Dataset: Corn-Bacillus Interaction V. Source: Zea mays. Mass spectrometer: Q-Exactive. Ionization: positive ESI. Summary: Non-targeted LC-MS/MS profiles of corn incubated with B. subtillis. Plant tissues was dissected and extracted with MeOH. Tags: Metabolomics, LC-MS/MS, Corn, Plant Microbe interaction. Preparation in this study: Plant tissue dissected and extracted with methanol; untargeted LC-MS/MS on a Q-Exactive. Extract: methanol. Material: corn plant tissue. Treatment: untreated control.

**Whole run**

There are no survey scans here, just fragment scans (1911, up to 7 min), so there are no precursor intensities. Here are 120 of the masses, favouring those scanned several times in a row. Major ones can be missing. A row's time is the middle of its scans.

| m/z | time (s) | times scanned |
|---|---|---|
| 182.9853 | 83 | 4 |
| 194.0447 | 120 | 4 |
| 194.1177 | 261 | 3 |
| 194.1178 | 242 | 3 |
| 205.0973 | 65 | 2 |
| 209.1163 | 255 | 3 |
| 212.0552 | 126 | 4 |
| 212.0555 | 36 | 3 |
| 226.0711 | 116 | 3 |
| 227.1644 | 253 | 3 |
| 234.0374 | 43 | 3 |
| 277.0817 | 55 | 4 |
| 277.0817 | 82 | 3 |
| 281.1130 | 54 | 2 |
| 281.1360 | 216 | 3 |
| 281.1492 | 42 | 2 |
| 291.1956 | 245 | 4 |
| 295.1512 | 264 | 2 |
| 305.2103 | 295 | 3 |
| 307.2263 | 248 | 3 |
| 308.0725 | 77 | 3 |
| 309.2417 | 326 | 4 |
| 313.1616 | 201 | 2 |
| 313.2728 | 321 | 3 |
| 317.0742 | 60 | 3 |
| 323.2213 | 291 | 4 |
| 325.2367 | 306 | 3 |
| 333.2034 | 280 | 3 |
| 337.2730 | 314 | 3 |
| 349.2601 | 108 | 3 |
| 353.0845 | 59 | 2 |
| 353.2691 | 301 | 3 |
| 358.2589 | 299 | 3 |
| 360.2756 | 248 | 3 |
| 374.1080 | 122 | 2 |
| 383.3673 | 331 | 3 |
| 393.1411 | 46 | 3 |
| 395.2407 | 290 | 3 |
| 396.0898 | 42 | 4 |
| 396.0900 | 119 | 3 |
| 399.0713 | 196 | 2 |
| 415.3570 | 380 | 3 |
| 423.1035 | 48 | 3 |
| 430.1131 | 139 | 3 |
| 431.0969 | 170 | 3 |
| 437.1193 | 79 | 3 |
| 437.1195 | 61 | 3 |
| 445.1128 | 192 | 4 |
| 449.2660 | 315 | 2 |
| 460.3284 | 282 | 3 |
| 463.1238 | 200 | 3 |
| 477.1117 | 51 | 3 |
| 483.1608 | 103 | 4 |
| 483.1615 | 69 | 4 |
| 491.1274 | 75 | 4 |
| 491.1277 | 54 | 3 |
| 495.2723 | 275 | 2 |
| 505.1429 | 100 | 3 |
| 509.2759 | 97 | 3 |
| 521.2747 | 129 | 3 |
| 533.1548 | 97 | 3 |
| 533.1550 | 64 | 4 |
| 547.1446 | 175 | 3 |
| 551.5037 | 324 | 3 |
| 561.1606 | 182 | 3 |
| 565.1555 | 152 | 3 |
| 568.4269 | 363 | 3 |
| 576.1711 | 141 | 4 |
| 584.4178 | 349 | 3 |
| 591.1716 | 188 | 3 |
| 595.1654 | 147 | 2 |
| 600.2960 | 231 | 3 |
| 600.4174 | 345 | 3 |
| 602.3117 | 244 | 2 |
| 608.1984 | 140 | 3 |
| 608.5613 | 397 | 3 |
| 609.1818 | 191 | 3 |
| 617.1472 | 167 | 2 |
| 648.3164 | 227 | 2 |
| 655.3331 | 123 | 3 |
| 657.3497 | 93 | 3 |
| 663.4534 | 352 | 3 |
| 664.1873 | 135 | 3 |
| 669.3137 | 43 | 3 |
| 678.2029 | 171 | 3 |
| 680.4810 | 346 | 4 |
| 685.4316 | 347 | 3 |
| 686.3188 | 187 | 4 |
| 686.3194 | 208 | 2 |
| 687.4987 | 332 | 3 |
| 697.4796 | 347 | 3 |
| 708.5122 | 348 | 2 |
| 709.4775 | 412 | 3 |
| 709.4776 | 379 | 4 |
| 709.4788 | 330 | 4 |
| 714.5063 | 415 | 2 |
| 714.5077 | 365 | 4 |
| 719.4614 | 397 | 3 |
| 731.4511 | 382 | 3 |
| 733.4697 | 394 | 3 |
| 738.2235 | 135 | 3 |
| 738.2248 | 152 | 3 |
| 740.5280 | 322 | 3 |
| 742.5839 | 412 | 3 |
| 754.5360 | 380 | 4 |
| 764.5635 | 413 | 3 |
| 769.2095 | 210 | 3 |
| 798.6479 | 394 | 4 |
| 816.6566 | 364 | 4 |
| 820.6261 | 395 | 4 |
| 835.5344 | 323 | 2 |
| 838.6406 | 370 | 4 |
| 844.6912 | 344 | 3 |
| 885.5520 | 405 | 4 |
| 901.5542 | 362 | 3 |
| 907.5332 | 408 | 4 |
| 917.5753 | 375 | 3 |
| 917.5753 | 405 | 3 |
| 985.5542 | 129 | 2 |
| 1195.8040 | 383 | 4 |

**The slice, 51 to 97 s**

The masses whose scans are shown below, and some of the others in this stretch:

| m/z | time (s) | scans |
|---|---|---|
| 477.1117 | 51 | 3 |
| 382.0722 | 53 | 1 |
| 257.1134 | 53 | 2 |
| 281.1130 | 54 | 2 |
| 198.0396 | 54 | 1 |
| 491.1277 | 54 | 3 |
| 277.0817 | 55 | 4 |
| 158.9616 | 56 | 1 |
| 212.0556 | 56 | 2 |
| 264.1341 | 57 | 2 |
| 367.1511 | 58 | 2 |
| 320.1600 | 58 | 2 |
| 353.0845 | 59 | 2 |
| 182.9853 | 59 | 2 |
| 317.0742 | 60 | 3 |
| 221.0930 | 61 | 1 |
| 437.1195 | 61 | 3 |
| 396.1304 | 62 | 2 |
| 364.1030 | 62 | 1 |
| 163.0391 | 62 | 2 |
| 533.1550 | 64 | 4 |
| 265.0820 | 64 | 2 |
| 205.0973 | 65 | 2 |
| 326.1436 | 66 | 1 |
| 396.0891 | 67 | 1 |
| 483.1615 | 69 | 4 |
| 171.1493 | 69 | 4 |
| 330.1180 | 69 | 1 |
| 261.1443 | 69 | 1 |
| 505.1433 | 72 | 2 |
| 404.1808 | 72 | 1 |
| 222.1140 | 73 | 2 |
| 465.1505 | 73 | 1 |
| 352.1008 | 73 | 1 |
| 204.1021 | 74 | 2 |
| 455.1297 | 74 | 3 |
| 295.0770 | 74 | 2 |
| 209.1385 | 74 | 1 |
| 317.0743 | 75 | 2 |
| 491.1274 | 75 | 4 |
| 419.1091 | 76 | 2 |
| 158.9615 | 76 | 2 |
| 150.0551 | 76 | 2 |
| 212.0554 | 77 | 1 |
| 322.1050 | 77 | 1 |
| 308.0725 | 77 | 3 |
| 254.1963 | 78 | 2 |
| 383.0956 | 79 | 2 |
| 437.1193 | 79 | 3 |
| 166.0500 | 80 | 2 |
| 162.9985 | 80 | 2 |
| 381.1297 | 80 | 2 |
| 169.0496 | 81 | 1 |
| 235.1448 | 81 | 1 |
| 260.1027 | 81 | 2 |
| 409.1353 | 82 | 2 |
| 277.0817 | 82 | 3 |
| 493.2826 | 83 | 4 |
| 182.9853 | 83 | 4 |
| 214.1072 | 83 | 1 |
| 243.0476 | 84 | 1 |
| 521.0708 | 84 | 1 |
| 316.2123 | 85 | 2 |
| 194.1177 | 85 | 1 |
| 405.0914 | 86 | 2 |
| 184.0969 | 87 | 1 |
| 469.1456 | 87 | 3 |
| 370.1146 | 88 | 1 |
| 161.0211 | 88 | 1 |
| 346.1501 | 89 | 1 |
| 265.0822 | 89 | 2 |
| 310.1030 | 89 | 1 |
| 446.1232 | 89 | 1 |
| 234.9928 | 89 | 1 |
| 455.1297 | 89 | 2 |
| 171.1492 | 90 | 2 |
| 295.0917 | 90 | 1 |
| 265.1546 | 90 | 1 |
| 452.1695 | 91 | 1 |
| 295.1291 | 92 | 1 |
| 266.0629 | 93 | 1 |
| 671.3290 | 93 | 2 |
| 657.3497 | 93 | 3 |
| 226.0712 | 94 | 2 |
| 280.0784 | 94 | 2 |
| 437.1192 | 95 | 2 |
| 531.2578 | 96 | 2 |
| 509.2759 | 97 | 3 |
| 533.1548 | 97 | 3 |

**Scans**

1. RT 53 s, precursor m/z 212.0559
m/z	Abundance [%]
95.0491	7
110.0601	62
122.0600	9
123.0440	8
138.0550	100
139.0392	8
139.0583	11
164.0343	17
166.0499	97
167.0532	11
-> Likely DIMBOA, COc1ccc2c(c1)OC(O)C(=O)N2O (C9H9NO5, [M+H]+).
Candidates for C9H9NO5 [M+H]+, with the chance of each: DIMBOA, COc1ccc2c(c1)OC(O)C(=O)N2O (78%) | none of these (22%)
Peaks: 95.0491 = C6H7O+ | 110.0601 = C6H8NO+ | 122.0600 = C7H8NO+ (loss of C2H2O4) | 123.0440 = C7H7O2+ (loss of C2H3NO3) | 138.0550 = C7H8NO2+ (loss of C2H2O3) | 139.0392 = C7H7O3+ (loss of C2H3NO2) | 164.0343 = C8H6NO3+ (loss of CH4O2) | 166.0499 = C8H8NO3+ (loss of CH2O2)

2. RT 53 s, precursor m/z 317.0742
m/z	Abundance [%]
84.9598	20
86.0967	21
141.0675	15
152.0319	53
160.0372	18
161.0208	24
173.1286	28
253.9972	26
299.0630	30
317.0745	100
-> Mass differences fit H2O to 299.0630. Small ions: 86.0967 C5H12N+. Commonly read as 86.0967 (leucine or isoleucine immonium), though other structures fit. No confident formula. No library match.

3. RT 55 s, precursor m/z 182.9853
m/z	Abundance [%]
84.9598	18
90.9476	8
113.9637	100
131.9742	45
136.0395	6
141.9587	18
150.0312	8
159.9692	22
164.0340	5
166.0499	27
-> Likely inorganic or metal-containing ion.

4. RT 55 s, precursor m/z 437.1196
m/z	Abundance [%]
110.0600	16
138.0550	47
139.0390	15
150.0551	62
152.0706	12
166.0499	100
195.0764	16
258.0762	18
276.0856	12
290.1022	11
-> Tentative composition C19H21N2O10+.
Peaks: 110.0600 = C6H8NO+ | 138.0550 = C7H8NO2+ | 139.0390 = C7H7O3+ | 150.0551 = C8H8NO2+ | 152.0706 = C8H10NO2+ | 166.0499 = C8H8NO3+ | 195.0764 = C9H11N2O3+ | 258.0762 = C14H12NO4+ | 276.0856 = C14H14NO5+ | 290.1022 = C15H16NO5+

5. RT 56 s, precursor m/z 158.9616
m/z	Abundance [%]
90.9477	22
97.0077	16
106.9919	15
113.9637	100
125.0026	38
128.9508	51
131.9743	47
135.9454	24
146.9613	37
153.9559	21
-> Likely salt cluster ion.

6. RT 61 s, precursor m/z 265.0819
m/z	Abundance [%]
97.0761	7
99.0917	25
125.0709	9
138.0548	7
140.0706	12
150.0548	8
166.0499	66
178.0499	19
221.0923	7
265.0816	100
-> Likely formula C12H12N2O5 ([M+H]+, ion C12H13N2O5+).
Peaks: 97.0761 = C5H9N2+ | 125.0709 = C6H9N2O+ | 138.0548 = C7H8NO2+ | 140.0706 = C7H10NO2+ | 150.0548 = C8H8NO2+ | 166.0499 = C8H8NO3+ (loss of C4H5NO2) | 178.0499 = C9H8NO3+ (loss of C3H5NO2) | 221.0923 = C11H13N2O3+ (loss of CO2) | 265.0816 = C12H13N2O5+ precursor

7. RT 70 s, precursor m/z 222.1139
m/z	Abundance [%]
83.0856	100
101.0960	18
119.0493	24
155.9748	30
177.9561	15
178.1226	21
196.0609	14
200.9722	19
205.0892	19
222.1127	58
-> Small ions: 83.0856 C6H11+. No confident formula. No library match.

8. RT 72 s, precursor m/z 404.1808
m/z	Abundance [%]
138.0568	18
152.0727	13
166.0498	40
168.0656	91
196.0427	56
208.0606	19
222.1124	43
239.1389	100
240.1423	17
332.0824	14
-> Small ions: 168.0656 C8H10NO3+. No confident formula. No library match.

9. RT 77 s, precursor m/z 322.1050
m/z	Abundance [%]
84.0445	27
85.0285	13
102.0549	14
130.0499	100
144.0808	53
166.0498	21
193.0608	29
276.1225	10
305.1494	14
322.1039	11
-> Composition C14H16N3O6+; not identified further. Likely class: Carboxylic acids and derivatives.
Peaks: 84.0445 = C4H6NO+ | 85.0285 = C4H5O2+ | 102.0549 = C4H8NO2+ | 130.0499 = C5H8NO3+ | 144.0808 = C10H10N+ | 166.0498 = C8H8NO3+ | 193.0608 = C9H9N2O3+ | 322.1039 = C14H16N3O6+ precursor

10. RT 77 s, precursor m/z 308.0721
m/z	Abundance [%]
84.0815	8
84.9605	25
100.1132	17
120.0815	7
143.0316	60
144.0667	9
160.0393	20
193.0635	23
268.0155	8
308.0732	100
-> Small ions: 120.0815 C8H10N+, 84.0815 C5H10N+. No confident formula. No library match.

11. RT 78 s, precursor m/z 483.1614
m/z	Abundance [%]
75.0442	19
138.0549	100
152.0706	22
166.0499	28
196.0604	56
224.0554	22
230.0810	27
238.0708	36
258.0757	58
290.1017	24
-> Tentative composition C21H27N2O11+.
Peaks: 75.0442 = C3H7O2+ | 138.0549 = C7H8NO2+ | 152.0706 = C8H10NO2+ | 166.0499 = C8H8NO3+ | 196.0604 = C9H10NO4+ | 224.0554 = C10H10NO5+ | 230.0810 = C13H12NO3+ | 238.0708 = C11H12NO5+ | 258.0757 = C14H12NO4+ | 290.1017 = C15H16NO5+

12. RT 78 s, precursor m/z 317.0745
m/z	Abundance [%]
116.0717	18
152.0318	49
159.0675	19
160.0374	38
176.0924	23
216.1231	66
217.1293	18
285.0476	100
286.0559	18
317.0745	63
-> Tentative composition C13H14N2NaO6+. Another ion of the same compound would help confirm this.
Peaks: 152.0318 = C5H7NNaO3+ | 159.0675 = C10H9NO+• | 160.0374 = C7H7NNaO2+ | 285.0476 = C12H10N2NaO5+ (loss of CH4O) | 286.0559 = C12H11N2NaO5+• | 317.0745 = C13H14N2NaO6+ precursor

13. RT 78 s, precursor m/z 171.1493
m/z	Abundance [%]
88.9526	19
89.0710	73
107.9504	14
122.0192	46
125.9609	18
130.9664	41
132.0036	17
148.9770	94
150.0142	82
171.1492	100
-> Tentative composition C9H19N2O+. A better scan would help confirm this. Some main peaks are unassigned, so the spectrum may be mixed.

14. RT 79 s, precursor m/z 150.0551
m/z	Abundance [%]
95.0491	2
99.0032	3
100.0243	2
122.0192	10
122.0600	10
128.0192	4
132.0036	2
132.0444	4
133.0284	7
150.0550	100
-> Tentative composition C8H8NO2+. May be an in-source fragment.
Peaks: 95.0491 = C6H7O+ (loss of C2HNO) | 122.0600 = C7H8NO+ (loss of CO) | 132.0444 = C8H6NO+ (loss of H2O) | 133.0284 = C8H5O2+ (loss of NH3) | 150.0550 = C8H8NO2+ precursor

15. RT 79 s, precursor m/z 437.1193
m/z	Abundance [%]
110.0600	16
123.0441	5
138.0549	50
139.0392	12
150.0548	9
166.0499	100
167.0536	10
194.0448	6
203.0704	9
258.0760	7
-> Ranked ion formulas (unconfirmed): C19H21N2O10+, score 0.58. The first would be C19H20N2O10 as [M+H]+. Under C19H21N2O10+: peaks explained: 258.0760 C14H12NO4+, 203.0704 C12H11O3+, 194.0448 C9H8NO4+, 166.0499 C8H8NO3+, 150.0548 C8H8NO2+, 139.0392 C7H7O3+, 138.0549 C7H8NO2+, 123.0441 C7H7O2+, 110.0600 C6H8NO+. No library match.

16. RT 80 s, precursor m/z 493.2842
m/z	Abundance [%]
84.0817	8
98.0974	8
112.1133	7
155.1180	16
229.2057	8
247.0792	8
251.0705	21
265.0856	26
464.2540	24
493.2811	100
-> Likely formula C28H36N4O4 ([M+H]+, ion C28H37N4O4+).
Candidates for C28H36N4O4 [M+H]+, with the chance of each: O=C1C2c3cc(ccc3OC2c2ccc(O)cc2)C2CC(O)=NCCCN1CCCCNCCCN2 (35%) | O=C1CC2NCCCNCCCCN(CCCN1)C(=O)C=Cc1ccc(O)c(c1)Oc1ccc2cc1 (6%) | O=C1CC2NCCCNCCCCN(CCCN1)C(=O)C1c3c(cccc32)OC1c1ccc(O)cc1 (5%) | none of these (54%)
Peaks: 84.0817 = C5H10N+ | 155.1180 = C8H15N2O+ | 251.0705 = C16H11O3+ | 265.0856 = C17H13O3+ | 464.2540 = C27H34N3O4+ (loss of CH3N) | 493.2811 = C28H37N4O4+ precursor

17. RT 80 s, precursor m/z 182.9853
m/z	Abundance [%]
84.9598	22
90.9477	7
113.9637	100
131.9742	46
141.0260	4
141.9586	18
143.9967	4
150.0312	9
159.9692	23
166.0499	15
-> Likely inorganic or metal-containing ion.

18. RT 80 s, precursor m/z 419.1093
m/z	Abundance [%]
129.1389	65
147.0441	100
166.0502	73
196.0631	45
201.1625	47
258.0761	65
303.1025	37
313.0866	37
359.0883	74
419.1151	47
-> Probably not a sample metabolite as such: calcium adduct ion, CaC16H24N2O7Na+.

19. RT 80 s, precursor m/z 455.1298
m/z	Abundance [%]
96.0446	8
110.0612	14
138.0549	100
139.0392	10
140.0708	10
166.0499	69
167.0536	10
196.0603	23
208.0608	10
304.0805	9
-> Small ions: 140.0708 C7H10NO2+, 139.0392 C7H7O3+, 138.0549 C7H8NO2+, 96.0446 C5H6NO+. No confident formula. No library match.

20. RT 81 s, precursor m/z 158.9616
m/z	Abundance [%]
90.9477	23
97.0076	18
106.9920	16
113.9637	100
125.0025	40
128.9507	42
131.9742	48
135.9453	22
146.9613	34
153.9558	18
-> Likely salt cluster ion.

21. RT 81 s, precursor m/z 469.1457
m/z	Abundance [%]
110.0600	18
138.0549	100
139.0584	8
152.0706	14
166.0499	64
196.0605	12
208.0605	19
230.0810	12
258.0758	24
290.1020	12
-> Ranked ion formulas (unconfirmed): C20H25N2O11+, score 0.51. The first would be C20H24N2O11 as [M+H]+. Under C20H25N2O11+: assigned product ions: 290.1020 C15H16NO5+, 258.0758 C14H12NO4+, 230.0810 C13H12NO3+, 208.0605 C10H10NO4+, 196.0605 C9H10NO4+, 166.0499 C8H8NO3+, 152.0706 C8H10NO2+, 138.0549 C7H8NO2+, 110.0600 C6H8NO+. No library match.

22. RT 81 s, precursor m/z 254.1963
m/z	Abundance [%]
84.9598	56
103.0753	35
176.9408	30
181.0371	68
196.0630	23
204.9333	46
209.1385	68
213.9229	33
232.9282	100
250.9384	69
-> Tentative composition C11H28NO5+. A better scan would help confirm this. Some main peaks are unassigned, so the spectrum may be mixed.

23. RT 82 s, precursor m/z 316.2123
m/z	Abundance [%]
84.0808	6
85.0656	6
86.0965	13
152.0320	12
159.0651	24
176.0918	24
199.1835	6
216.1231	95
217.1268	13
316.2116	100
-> Tentative composition C16H30NO5+. A better scan would help confirm this.
Peaks: 84.0808 = C5H10N+ | 85.0656 = C5H9O+ | 86.0965 = C5H12N+ | 159.0651 = C7H11O4+ | 176.0918 = C7H14NO4+ | 216.1231 = C10H18NO4+ | 316.2116 = C16H30NO5+ precursor

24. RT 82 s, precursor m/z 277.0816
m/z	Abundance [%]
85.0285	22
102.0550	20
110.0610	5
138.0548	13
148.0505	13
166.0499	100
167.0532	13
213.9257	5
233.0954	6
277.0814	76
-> Tentative composition C13H13N2O5+. Another ion of the same compound would help confirm this.
Peaks: 85.0285 = C4H5O2+ | 102.0550 = C4H8NO2+ | 138.0548 = C7H8NO2+ | 166.0499 = C8H8NO3+ | 277.0814 = C13H13N2O5+ precursor

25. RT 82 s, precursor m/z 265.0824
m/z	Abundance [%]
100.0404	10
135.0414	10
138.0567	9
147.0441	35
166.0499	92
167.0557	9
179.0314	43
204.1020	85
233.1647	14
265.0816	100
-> Tentative composition C12H13N2O5+. A better scan would help confirm this.

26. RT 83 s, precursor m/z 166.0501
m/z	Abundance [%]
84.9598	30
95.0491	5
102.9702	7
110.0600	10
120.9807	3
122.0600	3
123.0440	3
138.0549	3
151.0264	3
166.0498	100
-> Probably not a sample metabolite as such: calcium adduct ion, CaC2H12N3O3+.

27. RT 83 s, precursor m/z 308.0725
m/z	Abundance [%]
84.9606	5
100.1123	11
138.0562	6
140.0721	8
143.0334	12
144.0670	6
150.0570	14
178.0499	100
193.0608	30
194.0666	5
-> Tentative composition C15H12F2NO4+.
Candidates for C15H11F2NO4 [M+H]+, with the chance of each: N-(1,3-benzodioxol-5-yl)-2-(2,4-difluorophenoxy)acetamide, O=C(COc1ccc(F)cc1F)Nc1ccc2c(c1)OCO2 (35%) | none of these (65%)
Peaks: 143.0334 = C6H7O4+ | 178.0499 = C9H8NO3+

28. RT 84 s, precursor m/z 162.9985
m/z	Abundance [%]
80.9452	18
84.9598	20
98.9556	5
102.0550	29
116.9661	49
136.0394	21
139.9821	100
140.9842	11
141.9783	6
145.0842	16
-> Likely inorganic or metal-containing ion.

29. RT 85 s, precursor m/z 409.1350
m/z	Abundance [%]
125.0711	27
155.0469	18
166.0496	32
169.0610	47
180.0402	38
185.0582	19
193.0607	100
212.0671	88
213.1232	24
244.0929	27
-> Small ions: 125.0711 C6H9N2O+. Ranked ion formulas (unconfirmed): C20H20F3N2O4+, score 0.19. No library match.

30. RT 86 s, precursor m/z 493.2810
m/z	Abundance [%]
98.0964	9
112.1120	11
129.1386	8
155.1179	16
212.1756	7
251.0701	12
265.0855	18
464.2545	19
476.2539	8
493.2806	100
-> Likely formula C28H36N4O4 ([M+H]+, ion C28H37N4O4+).
Candidates for C28H36N4O4 [M+H]+, with the chance of each: O=C1C2c3cc(ccc3OC2c2ccc(O)cc2)C2CC(O)=NCCCN1CCCCNCCCN2 (35%) | O=C1CC2NCCCNCCCCN(CCCN1)C(=O)C=Cc1ccc(O)c(c1)Oc1ccc2cc1 (6%) | O=C1CC2NCCCNCCCCN(CCCN1)C(=O)C1c3c(cccc32)OC1c1ccc(O)cc1 (5%) | none of these (54%)
Peaks: 98.0964 = C6H12N+ | 112.1120 = C7H14N+ | 129.1386 = C7H17N2+ | 155.1179 = C8H15N2O+ | 212.1756 = C11H22N3O+ | 251.0701 = C16H11O3+ | 265.0855 = C17H13O3+ | 464.2545 = C27H34N3O4+ (loss of CH3N) | 476.2539 = C28H34N3O4+ (loss of NH3) | 493.2806 = C28H37N4O4+ precursor

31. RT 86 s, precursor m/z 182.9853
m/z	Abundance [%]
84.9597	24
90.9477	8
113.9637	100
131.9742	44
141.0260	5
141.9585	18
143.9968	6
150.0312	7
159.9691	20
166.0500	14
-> Likely inorganic or metal-containing ion.

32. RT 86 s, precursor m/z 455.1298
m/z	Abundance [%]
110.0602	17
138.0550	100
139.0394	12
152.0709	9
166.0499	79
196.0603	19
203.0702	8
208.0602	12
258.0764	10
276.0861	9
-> Small ions: 152.0709 C8H10NO2+, 139.0394 C7H7O3+, 138.0550 C7H8NO2+, 110.0602 C6H8NO+. No confident formula. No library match.

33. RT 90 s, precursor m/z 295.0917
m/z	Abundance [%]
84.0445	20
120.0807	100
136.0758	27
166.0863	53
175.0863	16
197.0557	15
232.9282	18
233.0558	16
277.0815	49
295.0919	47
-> Tentative composition C13H15N2O6+. A better scan would help confirm this.
Peaks: 84.0445 = C4H6NO+ | 120.0807 = C8H10N+ | 136.0758 = C8H10NO+ | 166.0863 = C9H12NO2+ | 175.0863 = C10H11N2O+ | 197.0557 = C8H9N2O4+ (loss of C5H6O2) | 233.0558 = C11H9N2O4+ (loss of C2H6O2) | 277.0815 = C13H13N2O5+ (loss of H2O) | 295.0919 = C13H15N2O6+ precursor

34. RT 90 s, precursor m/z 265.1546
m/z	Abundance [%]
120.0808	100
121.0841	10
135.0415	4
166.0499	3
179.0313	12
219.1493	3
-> Likely Phenylalanylvaline, CC(C)C(NC(=O)C(N)Cc1ccccc1)C(=O)O or a close isomer (C14H20N2O3, [M+H]+). A better scan would help confirm this.
Peaks: 120.0808 = C8H10N+

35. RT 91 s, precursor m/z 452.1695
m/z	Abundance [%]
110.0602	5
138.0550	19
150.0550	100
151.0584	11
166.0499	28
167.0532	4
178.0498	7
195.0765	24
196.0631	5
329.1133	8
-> Small ions: 138.0550 C7H8NO2+. Ranked ion formulas (unconfirmed): C17H30N3O9S+, score 0.17. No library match.

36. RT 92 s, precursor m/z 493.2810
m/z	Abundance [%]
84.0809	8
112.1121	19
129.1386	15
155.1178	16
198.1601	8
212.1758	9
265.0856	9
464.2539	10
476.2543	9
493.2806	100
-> [M+H]+ of C28H36N4O4; a weak lead is O=C1C2c3cc(ccc3OC2c2ccc(O)cc2)C2CC(O)=NCCCN1CCCCNCCCN2 or something close to it.
Candidates for C28H36N4O4 [M+H]+, with the chance of each: O=C1C2c3cc(ccc3OC2c2ccc(O)cc2)C2CC(O)=NCCCN1CCCCNCCCN2 (42%) | O=C1CC2NCCCNCCCCN(CCCN1)C(=O)C1c3c(cccc32)OC1c1ccc(O)cc1 (13%) | O=C1CC2NCCCNCCCCN(CCCN1)C(=O)C=Cc1ccc(O)c(c1)Oc1ccc2cc1 (6%) | none of these (39%)
Peaks: 84.0809 = C5H10N+ | 112.1121 = C7H14N+ | 129.1386 = C7H17N2+ | 155.1178 = C8H15N2O+ | 198.1601 = C10H20N3O+ | 212.1758 = C11H22N3O+ | 265.0856 = C17H13O3+ | 464.2539 = C27H34N3O4+ (loss of CH3N) | 476.2543 = C28H34N3O4+ (loss of NH3) | 493.2806 = C28H37N4O4+ precursor

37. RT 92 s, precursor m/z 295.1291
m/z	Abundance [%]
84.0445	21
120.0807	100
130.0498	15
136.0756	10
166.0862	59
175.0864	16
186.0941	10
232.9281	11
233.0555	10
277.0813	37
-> Tentatively Glutamylphenylalanine, NC(CCC(=O)NC(Cc1ccccc1)C(=O)O)C(=O)O (C14H18N2O5, [M+H]+).
Candidates for C14H18N2O5 [M+H]+, with the chance of each: Glutamylphenylalanine, NC(CCC(=O)NC(Cc1ccccc1)C(=O)O)C(=O)O (58%) | none of these (42%)
Peaks: 84.0445 = C4H6NO+ | 120.0807 = C8H10N+ | 130.0498 = C5H8NO3+ | 136.0756 = C8H10NO+ | 166.0862 = C9H12NO2+ | 175.0864 = C10H11N2O+ | 233.0555 = C11H9N2O4+

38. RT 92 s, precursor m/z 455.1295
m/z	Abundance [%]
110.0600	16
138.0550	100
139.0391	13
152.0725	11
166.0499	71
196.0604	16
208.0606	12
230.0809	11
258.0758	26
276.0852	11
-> Small ions: 139.0391 C7H7O3+, 138.0550 C7H8NO2+. No confident formula. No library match.

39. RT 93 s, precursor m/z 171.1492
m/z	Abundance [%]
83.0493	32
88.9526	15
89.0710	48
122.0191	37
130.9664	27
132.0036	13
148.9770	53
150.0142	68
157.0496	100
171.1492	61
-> Tentative composition C9H19N2O+. May be an in-source fragment. Some main peaks are unassigned, so the spectrum may be mixed.

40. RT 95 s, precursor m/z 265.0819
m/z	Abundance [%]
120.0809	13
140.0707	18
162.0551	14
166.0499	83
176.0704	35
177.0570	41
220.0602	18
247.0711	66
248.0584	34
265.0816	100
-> Composition C12H13N2O5+; not identified further.
Peaks: 120.0809 = C8H10N+ | 140.0707 = C7H10NO2+ | 162.0551 = C9H8NO2+ | 166.0499 = C8H8NO3+ (loss of C4H5NO2) | 176.0704 = C10H10NO2+ (loss of C2H3NO3) | 220.0602 = C11H10NO4+ (loss of CH3NO) | 247.0711 = C12H11N2O4+ (loss of H2O) | 265.0816 = C12H13N2O5+ precursor

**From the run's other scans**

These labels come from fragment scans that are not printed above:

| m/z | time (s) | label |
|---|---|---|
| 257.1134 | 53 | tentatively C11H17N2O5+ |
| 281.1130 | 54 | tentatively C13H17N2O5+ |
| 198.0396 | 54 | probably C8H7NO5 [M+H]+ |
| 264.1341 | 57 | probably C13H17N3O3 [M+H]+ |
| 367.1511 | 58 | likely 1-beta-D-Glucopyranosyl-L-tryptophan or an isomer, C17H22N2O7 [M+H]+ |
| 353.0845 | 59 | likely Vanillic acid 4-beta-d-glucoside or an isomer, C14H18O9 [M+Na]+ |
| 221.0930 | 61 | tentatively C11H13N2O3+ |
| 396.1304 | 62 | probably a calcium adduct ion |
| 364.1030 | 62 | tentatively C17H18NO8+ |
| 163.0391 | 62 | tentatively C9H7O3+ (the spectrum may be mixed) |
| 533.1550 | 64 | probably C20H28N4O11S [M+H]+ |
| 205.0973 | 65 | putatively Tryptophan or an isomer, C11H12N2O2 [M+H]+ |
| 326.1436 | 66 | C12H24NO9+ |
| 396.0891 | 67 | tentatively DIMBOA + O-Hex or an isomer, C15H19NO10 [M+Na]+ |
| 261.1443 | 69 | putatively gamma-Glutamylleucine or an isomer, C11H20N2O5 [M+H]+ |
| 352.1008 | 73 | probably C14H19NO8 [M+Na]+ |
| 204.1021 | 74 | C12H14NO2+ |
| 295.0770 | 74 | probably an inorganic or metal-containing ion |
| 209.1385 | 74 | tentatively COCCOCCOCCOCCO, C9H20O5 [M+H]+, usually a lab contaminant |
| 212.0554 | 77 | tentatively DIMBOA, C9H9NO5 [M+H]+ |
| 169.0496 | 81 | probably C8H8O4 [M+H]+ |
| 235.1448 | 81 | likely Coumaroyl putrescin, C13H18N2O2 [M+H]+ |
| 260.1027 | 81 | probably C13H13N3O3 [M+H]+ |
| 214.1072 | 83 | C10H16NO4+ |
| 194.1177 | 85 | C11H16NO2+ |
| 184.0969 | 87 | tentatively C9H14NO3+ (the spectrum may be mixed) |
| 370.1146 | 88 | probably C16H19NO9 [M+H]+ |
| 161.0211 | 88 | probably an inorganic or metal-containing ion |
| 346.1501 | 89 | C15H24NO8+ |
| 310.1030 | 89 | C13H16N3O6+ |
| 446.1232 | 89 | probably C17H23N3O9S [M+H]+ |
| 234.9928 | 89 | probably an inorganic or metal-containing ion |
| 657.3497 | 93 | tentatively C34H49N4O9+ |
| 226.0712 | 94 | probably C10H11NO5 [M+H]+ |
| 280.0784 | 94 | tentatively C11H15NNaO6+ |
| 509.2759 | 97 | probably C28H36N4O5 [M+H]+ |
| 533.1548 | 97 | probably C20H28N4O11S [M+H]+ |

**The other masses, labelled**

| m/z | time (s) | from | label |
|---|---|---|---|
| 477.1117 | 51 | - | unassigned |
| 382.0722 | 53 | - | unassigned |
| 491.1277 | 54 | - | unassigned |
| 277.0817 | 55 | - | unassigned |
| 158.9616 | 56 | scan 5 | probably a salt cluster ion |
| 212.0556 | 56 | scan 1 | likely DIMBOA, C9H9NO5 [M+H]+ |
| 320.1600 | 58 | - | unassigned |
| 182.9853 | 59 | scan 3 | probably an inorganic or metal-containing ion |
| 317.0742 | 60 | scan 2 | unassigned |
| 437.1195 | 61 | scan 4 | tentatively C19H21N2O10+ |
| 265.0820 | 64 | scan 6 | probably C12H12N2O5 [M+H]+ |
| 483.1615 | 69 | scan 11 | tentatively C21H27N2O11+ |
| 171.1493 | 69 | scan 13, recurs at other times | tentatively C9H19N2O+ (the spectrum may be mixed) (perhaps background, or a peak's tail) |
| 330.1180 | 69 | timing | probably [M+H]+ of the molecule that gives 352.1008 (C14H19NO8) |
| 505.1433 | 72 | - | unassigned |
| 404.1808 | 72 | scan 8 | unassigned |
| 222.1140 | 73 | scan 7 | unassigned |
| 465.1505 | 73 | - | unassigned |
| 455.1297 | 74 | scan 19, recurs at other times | unassigned (perhaps background, or a peak's tail) |
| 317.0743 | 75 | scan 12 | tentatively C13H14N2NaO6+ |
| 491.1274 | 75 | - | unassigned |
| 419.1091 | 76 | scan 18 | probably a calcium adduct ion |
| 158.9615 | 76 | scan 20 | probably a salt cluster ion |
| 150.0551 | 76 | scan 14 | tentatively C8H8NO2+ |
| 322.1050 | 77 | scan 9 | C14H16N3O6+ |
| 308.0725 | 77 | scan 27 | tentatively C15H12F2NO4+ |
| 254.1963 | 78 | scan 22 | tentatively C11H28NO5+ (the spectrum may be mixed) |
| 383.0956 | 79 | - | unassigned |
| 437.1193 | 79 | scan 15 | unassigned |
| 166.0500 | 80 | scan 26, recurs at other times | probably a calcium adduct ion (perhaps background, or a peak's tail) |
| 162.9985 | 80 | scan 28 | probably an inorganic or metal-containing ion |
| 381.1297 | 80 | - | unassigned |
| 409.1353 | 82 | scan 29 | unassigned |
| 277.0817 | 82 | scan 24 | tentatively C13H13N2O5+ |
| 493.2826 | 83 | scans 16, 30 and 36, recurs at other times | tentatively O=C1C2c3cc(ccc3OC2c2ccc(O)cc2)C2CC(O)=NCCCN1CCCCNCCCN2 or an isomer, C28H36N4O4 [M+H]+ (perhaps background, or a peak's tail) |
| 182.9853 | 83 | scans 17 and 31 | probably an inorganic or metal-containing ion |
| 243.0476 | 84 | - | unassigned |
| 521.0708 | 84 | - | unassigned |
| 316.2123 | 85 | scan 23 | tentatively C16H30NO5+ |
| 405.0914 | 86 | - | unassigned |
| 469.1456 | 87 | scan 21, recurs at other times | unassigned (perhaps background, or a peak's tail) |
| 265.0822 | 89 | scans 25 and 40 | tentatively C12H13N2O5+ |
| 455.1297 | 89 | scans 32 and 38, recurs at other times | unassigned (perhaps background, or a peak's tail) |
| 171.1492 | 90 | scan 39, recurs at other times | tentatively C9H19N2O+ (the spectrum may be mixed) (perhaps background, or a peak's tail) |
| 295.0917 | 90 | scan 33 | tentatively C13H15N2O6+ |
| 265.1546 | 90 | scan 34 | likely Phenylalanylvaline or an isomer, C14H20N2O3 [M+H]+ |
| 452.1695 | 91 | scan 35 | unassigned |
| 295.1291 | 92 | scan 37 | tentatively Glutamylphenylalanine, C14H18N2O5 [M+H]+ |
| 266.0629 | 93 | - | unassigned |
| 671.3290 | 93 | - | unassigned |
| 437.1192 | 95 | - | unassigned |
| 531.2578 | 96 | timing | probably [M+Na]+ of the molecule that gives 509.2759 (C28H36N4O5) |

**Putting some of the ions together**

- At 73 s, 2 masses probably come from one molecule, C14H19NO8: 352.1008 [M+Na]+ and 330.1180 [M+H]+.
- At 97 s, 2 masses probably come from one molecule, C28H36N4O5: 509.2759 [M+H]+ and 531.2578 [M+Na]+.